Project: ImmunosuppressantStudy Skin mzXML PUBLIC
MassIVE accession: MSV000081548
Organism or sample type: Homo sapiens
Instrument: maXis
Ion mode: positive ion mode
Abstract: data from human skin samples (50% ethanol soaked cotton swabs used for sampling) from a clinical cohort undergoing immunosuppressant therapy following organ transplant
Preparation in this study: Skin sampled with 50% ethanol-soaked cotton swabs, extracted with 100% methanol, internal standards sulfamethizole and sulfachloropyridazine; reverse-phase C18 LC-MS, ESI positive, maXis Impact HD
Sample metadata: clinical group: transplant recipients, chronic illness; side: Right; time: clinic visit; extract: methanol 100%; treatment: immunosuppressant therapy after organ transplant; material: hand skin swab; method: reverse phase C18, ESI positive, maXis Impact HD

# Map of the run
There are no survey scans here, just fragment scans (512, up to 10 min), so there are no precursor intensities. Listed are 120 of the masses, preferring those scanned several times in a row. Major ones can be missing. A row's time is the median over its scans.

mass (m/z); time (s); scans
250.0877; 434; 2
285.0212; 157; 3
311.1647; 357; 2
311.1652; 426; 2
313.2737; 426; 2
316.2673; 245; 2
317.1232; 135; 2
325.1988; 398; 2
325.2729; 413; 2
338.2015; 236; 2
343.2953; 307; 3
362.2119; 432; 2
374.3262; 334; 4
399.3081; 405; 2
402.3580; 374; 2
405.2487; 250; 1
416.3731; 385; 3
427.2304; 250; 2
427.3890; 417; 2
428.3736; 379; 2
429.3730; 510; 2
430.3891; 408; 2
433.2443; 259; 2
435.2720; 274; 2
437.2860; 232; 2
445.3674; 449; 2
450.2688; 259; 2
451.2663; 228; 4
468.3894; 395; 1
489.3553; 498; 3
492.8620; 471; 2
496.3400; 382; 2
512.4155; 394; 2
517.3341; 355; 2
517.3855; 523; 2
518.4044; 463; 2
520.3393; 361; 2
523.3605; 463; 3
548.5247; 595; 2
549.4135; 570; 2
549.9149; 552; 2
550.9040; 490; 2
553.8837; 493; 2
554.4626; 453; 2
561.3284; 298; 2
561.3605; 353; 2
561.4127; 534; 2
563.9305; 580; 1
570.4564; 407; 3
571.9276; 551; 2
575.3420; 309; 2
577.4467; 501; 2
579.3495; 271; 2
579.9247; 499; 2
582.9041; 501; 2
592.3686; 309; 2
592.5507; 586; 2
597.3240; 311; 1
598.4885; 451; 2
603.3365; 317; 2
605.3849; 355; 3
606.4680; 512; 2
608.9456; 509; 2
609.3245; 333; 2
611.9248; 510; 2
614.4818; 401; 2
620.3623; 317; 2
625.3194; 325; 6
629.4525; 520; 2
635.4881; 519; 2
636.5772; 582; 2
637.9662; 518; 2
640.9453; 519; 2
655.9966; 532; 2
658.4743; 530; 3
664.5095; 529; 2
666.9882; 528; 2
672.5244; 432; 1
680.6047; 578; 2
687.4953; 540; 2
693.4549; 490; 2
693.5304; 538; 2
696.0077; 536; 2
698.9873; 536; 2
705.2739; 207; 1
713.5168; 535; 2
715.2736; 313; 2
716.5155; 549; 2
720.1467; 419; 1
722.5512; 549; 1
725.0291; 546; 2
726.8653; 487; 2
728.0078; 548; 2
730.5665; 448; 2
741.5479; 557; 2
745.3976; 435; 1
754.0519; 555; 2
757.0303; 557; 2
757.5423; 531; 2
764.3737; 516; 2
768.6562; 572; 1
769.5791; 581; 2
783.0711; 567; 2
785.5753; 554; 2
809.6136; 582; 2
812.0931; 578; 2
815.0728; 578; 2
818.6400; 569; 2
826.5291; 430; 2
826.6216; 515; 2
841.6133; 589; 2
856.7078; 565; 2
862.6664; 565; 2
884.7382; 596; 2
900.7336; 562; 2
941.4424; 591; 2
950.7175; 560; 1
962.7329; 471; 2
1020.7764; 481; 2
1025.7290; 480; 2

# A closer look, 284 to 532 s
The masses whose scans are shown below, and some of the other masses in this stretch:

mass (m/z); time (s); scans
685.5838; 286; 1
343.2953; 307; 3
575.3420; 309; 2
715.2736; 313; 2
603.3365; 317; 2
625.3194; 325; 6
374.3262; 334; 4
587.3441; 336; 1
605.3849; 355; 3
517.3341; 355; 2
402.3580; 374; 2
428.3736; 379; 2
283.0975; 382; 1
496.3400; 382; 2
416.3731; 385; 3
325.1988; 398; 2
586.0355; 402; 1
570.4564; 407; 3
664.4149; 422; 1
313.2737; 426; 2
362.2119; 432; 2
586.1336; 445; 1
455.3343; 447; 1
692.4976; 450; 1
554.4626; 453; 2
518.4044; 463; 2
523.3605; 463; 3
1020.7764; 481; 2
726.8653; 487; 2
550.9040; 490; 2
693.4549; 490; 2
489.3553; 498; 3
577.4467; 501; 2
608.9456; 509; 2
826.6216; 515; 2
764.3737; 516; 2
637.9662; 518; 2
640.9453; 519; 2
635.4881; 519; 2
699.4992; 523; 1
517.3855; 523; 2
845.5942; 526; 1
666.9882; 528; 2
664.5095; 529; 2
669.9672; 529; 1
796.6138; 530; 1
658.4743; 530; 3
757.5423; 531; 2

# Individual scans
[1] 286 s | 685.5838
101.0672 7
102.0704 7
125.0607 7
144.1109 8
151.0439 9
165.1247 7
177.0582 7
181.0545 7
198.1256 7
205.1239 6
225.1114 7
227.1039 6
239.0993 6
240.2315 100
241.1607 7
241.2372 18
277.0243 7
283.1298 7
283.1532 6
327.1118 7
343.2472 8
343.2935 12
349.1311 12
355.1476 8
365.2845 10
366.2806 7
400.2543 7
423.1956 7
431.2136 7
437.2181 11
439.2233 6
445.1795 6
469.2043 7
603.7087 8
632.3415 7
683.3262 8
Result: [2M+H]+ of C19H38N2O3; a weak lead is Lauramidopropyl betaine, CCCCCCCCCCCC(=O)NCCC[N+](C)(C)CC(=O)[O-] or something close to it. Another ion of the same compound would help confirm this. (p = 0.61).
Fragment ions:
  125.0607 C7H9O2+
  225.1114 C12H17O4+
  227.1039 C10H15N2O4+
  239.0993 C6H15N4O6+
  240.2315 C15H30NO+
  283.1298 C13H19N2O5+
  283.1532 C15H23O5+
  343.2935 C19H39N2O3+
  365.2845 C26H37O+
  366.2806 C25H36NO+

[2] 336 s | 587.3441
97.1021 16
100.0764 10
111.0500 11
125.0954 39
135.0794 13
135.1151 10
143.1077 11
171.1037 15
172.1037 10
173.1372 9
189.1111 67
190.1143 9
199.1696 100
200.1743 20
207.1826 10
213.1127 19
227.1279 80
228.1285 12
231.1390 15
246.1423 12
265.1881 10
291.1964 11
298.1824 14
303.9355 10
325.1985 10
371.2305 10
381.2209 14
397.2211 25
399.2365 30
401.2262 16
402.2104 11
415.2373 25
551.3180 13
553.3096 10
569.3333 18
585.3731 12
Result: Best ion formula, uncertain: C30H51O11+.
Fragment ions:
  97.1021 C7H13+
  125.0954 C8H13O+
  143.1077 C8H15O2+
  189.1111 C9H17O4+
  199.1696 C12H23O2+
  213.1127 C11H17O4+
  227.1279 C12H19O4+
  231.1390 C15H19O2+
  291.1964 C18H27O3+
  397.2211 C21H33O7+
  399.2365 C21H35O7+
  569.3333 C30H49O10+ loss of H2O

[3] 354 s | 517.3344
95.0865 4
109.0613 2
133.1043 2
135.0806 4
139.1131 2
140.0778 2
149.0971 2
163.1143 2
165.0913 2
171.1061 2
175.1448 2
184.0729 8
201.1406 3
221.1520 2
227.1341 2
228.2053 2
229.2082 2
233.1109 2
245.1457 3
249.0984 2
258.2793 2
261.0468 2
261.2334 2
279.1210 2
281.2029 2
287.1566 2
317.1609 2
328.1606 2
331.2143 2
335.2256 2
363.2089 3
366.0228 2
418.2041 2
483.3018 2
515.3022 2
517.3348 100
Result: Small ions: 149.0971 C10H13O+, 95.0865 C7H11+. No formula scored well. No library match.

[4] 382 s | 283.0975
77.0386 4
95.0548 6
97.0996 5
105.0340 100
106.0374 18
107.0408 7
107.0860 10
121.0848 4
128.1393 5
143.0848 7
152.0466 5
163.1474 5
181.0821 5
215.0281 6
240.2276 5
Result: C17H15O4+; most likely C17H14O4 as [M+H]+. No structure assigned. (p = 0.70).
Fragment ions:
  105.0340 C7H5O+
  143.0848 C11H11+

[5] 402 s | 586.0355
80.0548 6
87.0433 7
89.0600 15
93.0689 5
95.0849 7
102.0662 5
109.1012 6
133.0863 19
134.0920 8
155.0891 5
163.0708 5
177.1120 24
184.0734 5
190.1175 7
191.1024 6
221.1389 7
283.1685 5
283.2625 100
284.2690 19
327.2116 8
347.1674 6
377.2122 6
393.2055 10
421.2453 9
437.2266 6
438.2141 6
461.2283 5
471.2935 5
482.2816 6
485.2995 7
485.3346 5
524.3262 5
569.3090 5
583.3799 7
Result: Small ions: 133.0863 C6H13O3+, 109.1012 C8H13+, 95.0849 C7H11+, 89.0600 C4H9O2+, 87.0433 C4H7O2+. No formula scored well. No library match.

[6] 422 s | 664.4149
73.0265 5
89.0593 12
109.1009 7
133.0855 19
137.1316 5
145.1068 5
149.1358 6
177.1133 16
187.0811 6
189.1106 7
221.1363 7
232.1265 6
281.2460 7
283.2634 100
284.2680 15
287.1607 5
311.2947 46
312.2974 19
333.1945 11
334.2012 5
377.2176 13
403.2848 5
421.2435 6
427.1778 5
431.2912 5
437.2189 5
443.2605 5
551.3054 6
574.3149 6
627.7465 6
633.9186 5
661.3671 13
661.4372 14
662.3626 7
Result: Small ions: 109.1009 C8H13+, 89.0593 C4H9O2+. No formula scored well. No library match.

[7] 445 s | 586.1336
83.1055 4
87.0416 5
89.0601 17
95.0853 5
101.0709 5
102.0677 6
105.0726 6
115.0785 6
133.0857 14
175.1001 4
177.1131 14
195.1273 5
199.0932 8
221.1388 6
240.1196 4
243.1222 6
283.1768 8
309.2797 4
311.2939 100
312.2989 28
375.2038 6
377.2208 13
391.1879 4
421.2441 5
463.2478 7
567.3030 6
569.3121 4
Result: Small ions: 101.0709 C4H9N2O+, 95.0853 C7H11+, 89.0601 C4H9O2+. No formula scored well. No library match.

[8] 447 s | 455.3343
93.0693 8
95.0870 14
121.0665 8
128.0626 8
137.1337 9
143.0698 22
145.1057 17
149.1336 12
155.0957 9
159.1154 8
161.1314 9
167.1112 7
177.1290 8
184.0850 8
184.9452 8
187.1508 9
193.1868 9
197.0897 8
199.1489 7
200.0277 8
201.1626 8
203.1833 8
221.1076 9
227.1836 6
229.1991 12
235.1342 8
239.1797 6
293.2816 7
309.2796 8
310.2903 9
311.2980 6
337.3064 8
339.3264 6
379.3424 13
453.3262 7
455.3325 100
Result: Neutral losses: C6H10O5 to 293.2816. Small ions: 149.1336 C11H17+, 93.0693 C7H9+. No formula scored well. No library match.

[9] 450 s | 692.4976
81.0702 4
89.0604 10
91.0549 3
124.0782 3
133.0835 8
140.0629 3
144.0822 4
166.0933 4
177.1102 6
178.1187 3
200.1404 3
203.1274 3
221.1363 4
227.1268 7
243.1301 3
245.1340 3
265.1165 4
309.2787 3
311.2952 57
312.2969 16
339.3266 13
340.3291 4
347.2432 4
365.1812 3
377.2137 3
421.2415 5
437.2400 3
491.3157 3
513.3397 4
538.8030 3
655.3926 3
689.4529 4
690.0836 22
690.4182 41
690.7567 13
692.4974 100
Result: Small ions: 91.0549 C7H7+, 89.0604 C4H9O2+, 81.0702 C6H9+. No formula scored well. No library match.

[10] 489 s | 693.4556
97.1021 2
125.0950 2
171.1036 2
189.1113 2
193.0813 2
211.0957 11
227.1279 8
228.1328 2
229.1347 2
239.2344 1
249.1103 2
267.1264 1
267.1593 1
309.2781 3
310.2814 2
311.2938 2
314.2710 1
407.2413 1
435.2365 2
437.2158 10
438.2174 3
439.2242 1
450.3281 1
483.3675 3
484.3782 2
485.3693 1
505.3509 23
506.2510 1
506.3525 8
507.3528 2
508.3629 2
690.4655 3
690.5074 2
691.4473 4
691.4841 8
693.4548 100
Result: Best ion formula, uncertain: C37H66NaO10+.
Fragment ions:
  97.1021 C7H13+
  189.1113 C9H17O4+
  211.0957 C11H15O4+
  227.1279 C12H19O4+
  249.1103 C12H18NaO4+
  267.1593 C15H23O4+
  311.2938 C20H39O2+
  435.2365 C22H36NaO7+
  437.2158 C21H34NaO8+
  693.4548 precursor

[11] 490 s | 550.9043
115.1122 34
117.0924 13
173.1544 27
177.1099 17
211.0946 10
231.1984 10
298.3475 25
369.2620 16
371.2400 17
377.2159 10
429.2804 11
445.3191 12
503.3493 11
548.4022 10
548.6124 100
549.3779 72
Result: Small ions: 173.1544 C10H21O2+, 115.1122 C7H15O+. No formula scored well. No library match.

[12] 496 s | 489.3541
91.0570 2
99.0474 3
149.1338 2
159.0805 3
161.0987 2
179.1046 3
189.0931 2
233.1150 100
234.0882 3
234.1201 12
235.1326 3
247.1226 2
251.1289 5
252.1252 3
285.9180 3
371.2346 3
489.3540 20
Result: Best ion formula, uncertain: C28H50NaO5+. This scan alone may not settle the call. (p = 0.69).
Fragment ions:
  233.1150 C12H18NaO3+
  251.1289 C14H19O4+
  489.3540 precursor

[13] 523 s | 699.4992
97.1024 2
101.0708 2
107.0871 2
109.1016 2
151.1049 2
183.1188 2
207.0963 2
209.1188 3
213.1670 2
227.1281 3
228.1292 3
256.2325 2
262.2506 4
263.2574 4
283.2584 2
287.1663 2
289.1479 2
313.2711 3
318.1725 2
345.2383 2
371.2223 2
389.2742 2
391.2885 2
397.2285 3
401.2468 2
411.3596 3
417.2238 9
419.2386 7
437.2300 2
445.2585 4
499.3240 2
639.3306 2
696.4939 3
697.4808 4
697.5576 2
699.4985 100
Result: Small ions: 109.1016 C8H13+, 101.0708 C4H9N2O+. No formula scored well. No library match.

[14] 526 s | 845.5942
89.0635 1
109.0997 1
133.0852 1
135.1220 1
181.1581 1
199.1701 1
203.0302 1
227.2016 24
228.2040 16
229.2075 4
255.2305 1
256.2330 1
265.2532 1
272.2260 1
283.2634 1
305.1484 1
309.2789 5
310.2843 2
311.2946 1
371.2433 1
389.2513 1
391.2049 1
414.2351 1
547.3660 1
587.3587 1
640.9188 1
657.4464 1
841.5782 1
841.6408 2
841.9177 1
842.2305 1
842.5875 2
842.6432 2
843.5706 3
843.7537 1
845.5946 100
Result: [M+Na]+ of C44H86O13; probably CCCCCCCCCCCC(=O)OCCOCCOCCOCCOCCOCCOCCOCCOCCOCCOC(=O)CCCCCCCCCCC or a near isomer. Another ion of the same compound would help confirm this. (p = 0.71).
Fragment ions:
  199.1701 C12H23O2+
  227.2016 C14H27O2+
  255.2305 C16H31O2+
  309.2789 C20H37O2+
  311.2946 C20H39O2+
  845.5946 precursor

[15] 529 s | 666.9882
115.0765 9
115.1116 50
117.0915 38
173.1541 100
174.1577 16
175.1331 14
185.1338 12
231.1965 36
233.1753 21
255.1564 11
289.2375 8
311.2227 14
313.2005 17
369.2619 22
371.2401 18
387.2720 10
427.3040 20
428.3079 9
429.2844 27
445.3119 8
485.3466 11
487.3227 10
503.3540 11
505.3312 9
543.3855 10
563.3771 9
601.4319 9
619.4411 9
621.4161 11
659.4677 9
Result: Small ions: 173.1541 C10H21O2+, 117.0915 C6H13O2+. No formula scored well. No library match.

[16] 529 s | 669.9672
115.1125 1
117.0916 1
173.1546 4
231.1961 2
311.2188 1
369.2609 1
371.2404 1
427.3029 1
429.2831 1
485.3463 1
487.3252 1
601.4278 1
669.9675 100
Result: Small ions: 173.1546 C10H21O2+, 117.0916 C6H13O2+, 115.1125 C7H15O+. No formula scored well. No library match.

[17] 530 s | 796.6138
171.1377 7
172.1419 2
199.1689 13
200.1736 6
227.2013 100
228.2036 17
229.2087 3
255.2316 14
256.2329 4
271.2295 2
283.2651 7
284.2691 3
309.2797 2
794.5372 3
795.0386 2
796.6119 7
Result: [M+NH4]+ of C42H82O12; a weak lead is CCCCCCCCCCCC(=O)OCCOCCOCCOCCOCCOCCOCCOCCOCCOC(=O)CCCCCCCCCCC or something close to it. (p = 0.57).
Fragment ions:
  171.1377 C10H19O2+
  199.1689 C12H23O2+
  227.2013 C14H27O2+
  255.2316 C16H31O2+
  283.2651 C18H35O2+
  796.6119 precursor

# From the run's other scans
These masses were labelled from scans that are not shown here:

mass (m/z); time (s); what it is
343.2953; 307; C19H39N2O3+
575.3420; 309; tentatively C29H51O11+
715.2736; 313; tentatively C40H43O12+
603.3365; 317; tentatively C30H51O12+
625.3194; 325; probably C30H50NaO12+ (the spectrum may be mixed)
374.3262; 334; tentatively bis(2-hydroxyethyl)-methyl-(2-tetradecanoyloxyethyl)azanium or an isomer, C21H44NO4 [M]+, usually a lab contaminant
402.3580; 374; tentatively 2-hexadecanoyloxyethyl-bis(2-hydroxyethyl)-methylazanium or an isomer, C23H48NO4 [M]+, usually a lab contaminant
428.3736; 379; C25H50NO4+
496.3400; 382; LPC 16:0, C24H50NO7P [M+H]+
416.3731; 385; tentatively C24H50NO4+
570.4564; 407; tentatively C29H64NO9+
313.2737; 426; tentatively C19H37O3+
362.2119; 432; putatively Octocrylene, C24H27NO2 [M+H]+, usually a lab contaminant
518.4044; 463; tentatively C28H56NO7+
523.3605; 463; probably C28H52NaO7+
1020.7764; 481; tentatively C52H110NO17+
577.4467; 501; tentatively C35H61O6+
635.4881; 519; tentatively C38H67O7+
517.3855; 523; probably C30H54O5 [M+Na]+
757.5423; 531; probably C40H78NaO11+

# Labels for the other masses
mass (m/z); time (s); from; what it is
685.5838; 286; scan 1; tentatively Lauramidopropyl betaine or an isomer, C19H38N2O3 [2M+H]+, usually a lab contaminant
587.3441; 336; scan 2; tentatively C30H51O11+
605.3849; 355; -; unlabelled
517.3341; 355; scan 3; unlabelled
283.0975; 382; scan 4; probably C17H14O4 [M+H]+
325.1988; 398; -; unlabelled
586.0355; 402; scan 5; unlabelled
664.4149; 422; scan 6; unlabelled
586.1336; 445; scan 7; unlabelled
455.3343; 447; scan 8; unlabelled
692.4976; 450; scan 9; unlabelled
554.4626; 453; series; likely a PEG-type polymer or detergent, in a series with steps of C2H4O
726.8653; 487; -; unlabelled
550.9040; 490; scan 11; unlabelled
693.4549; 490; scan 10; tentatively C37H66NaO10+
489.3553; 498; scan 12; tentatively C28H50NaO5+
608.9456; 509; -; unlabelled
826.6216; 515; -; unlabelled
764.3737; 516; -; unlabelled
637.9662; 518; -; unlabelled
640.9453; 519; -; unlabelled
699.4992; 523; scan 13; unlabelled
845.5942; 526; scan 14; likely CCCCCCCCCCCC(=O)OCCOCCOCCOCCOCCOCCOCCOCCOCCOCCOC(=O)CCCCCCCCCCC or an isomer, C44H86O13 [M+Na]+, usually a lab contaminant
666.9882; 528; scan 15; unlabelled
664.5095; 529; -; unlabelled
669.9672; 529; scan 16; unlabelled
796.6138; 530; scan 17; tentatively CCCCCCCCCCCC(=O)OCCOCCOCCOCCOCCOCCOCCOCCOCCOC(=O)CCCCCCCCCCC or an isomer, C42H82O12 [M+NH4]+, usually a lab contaminant
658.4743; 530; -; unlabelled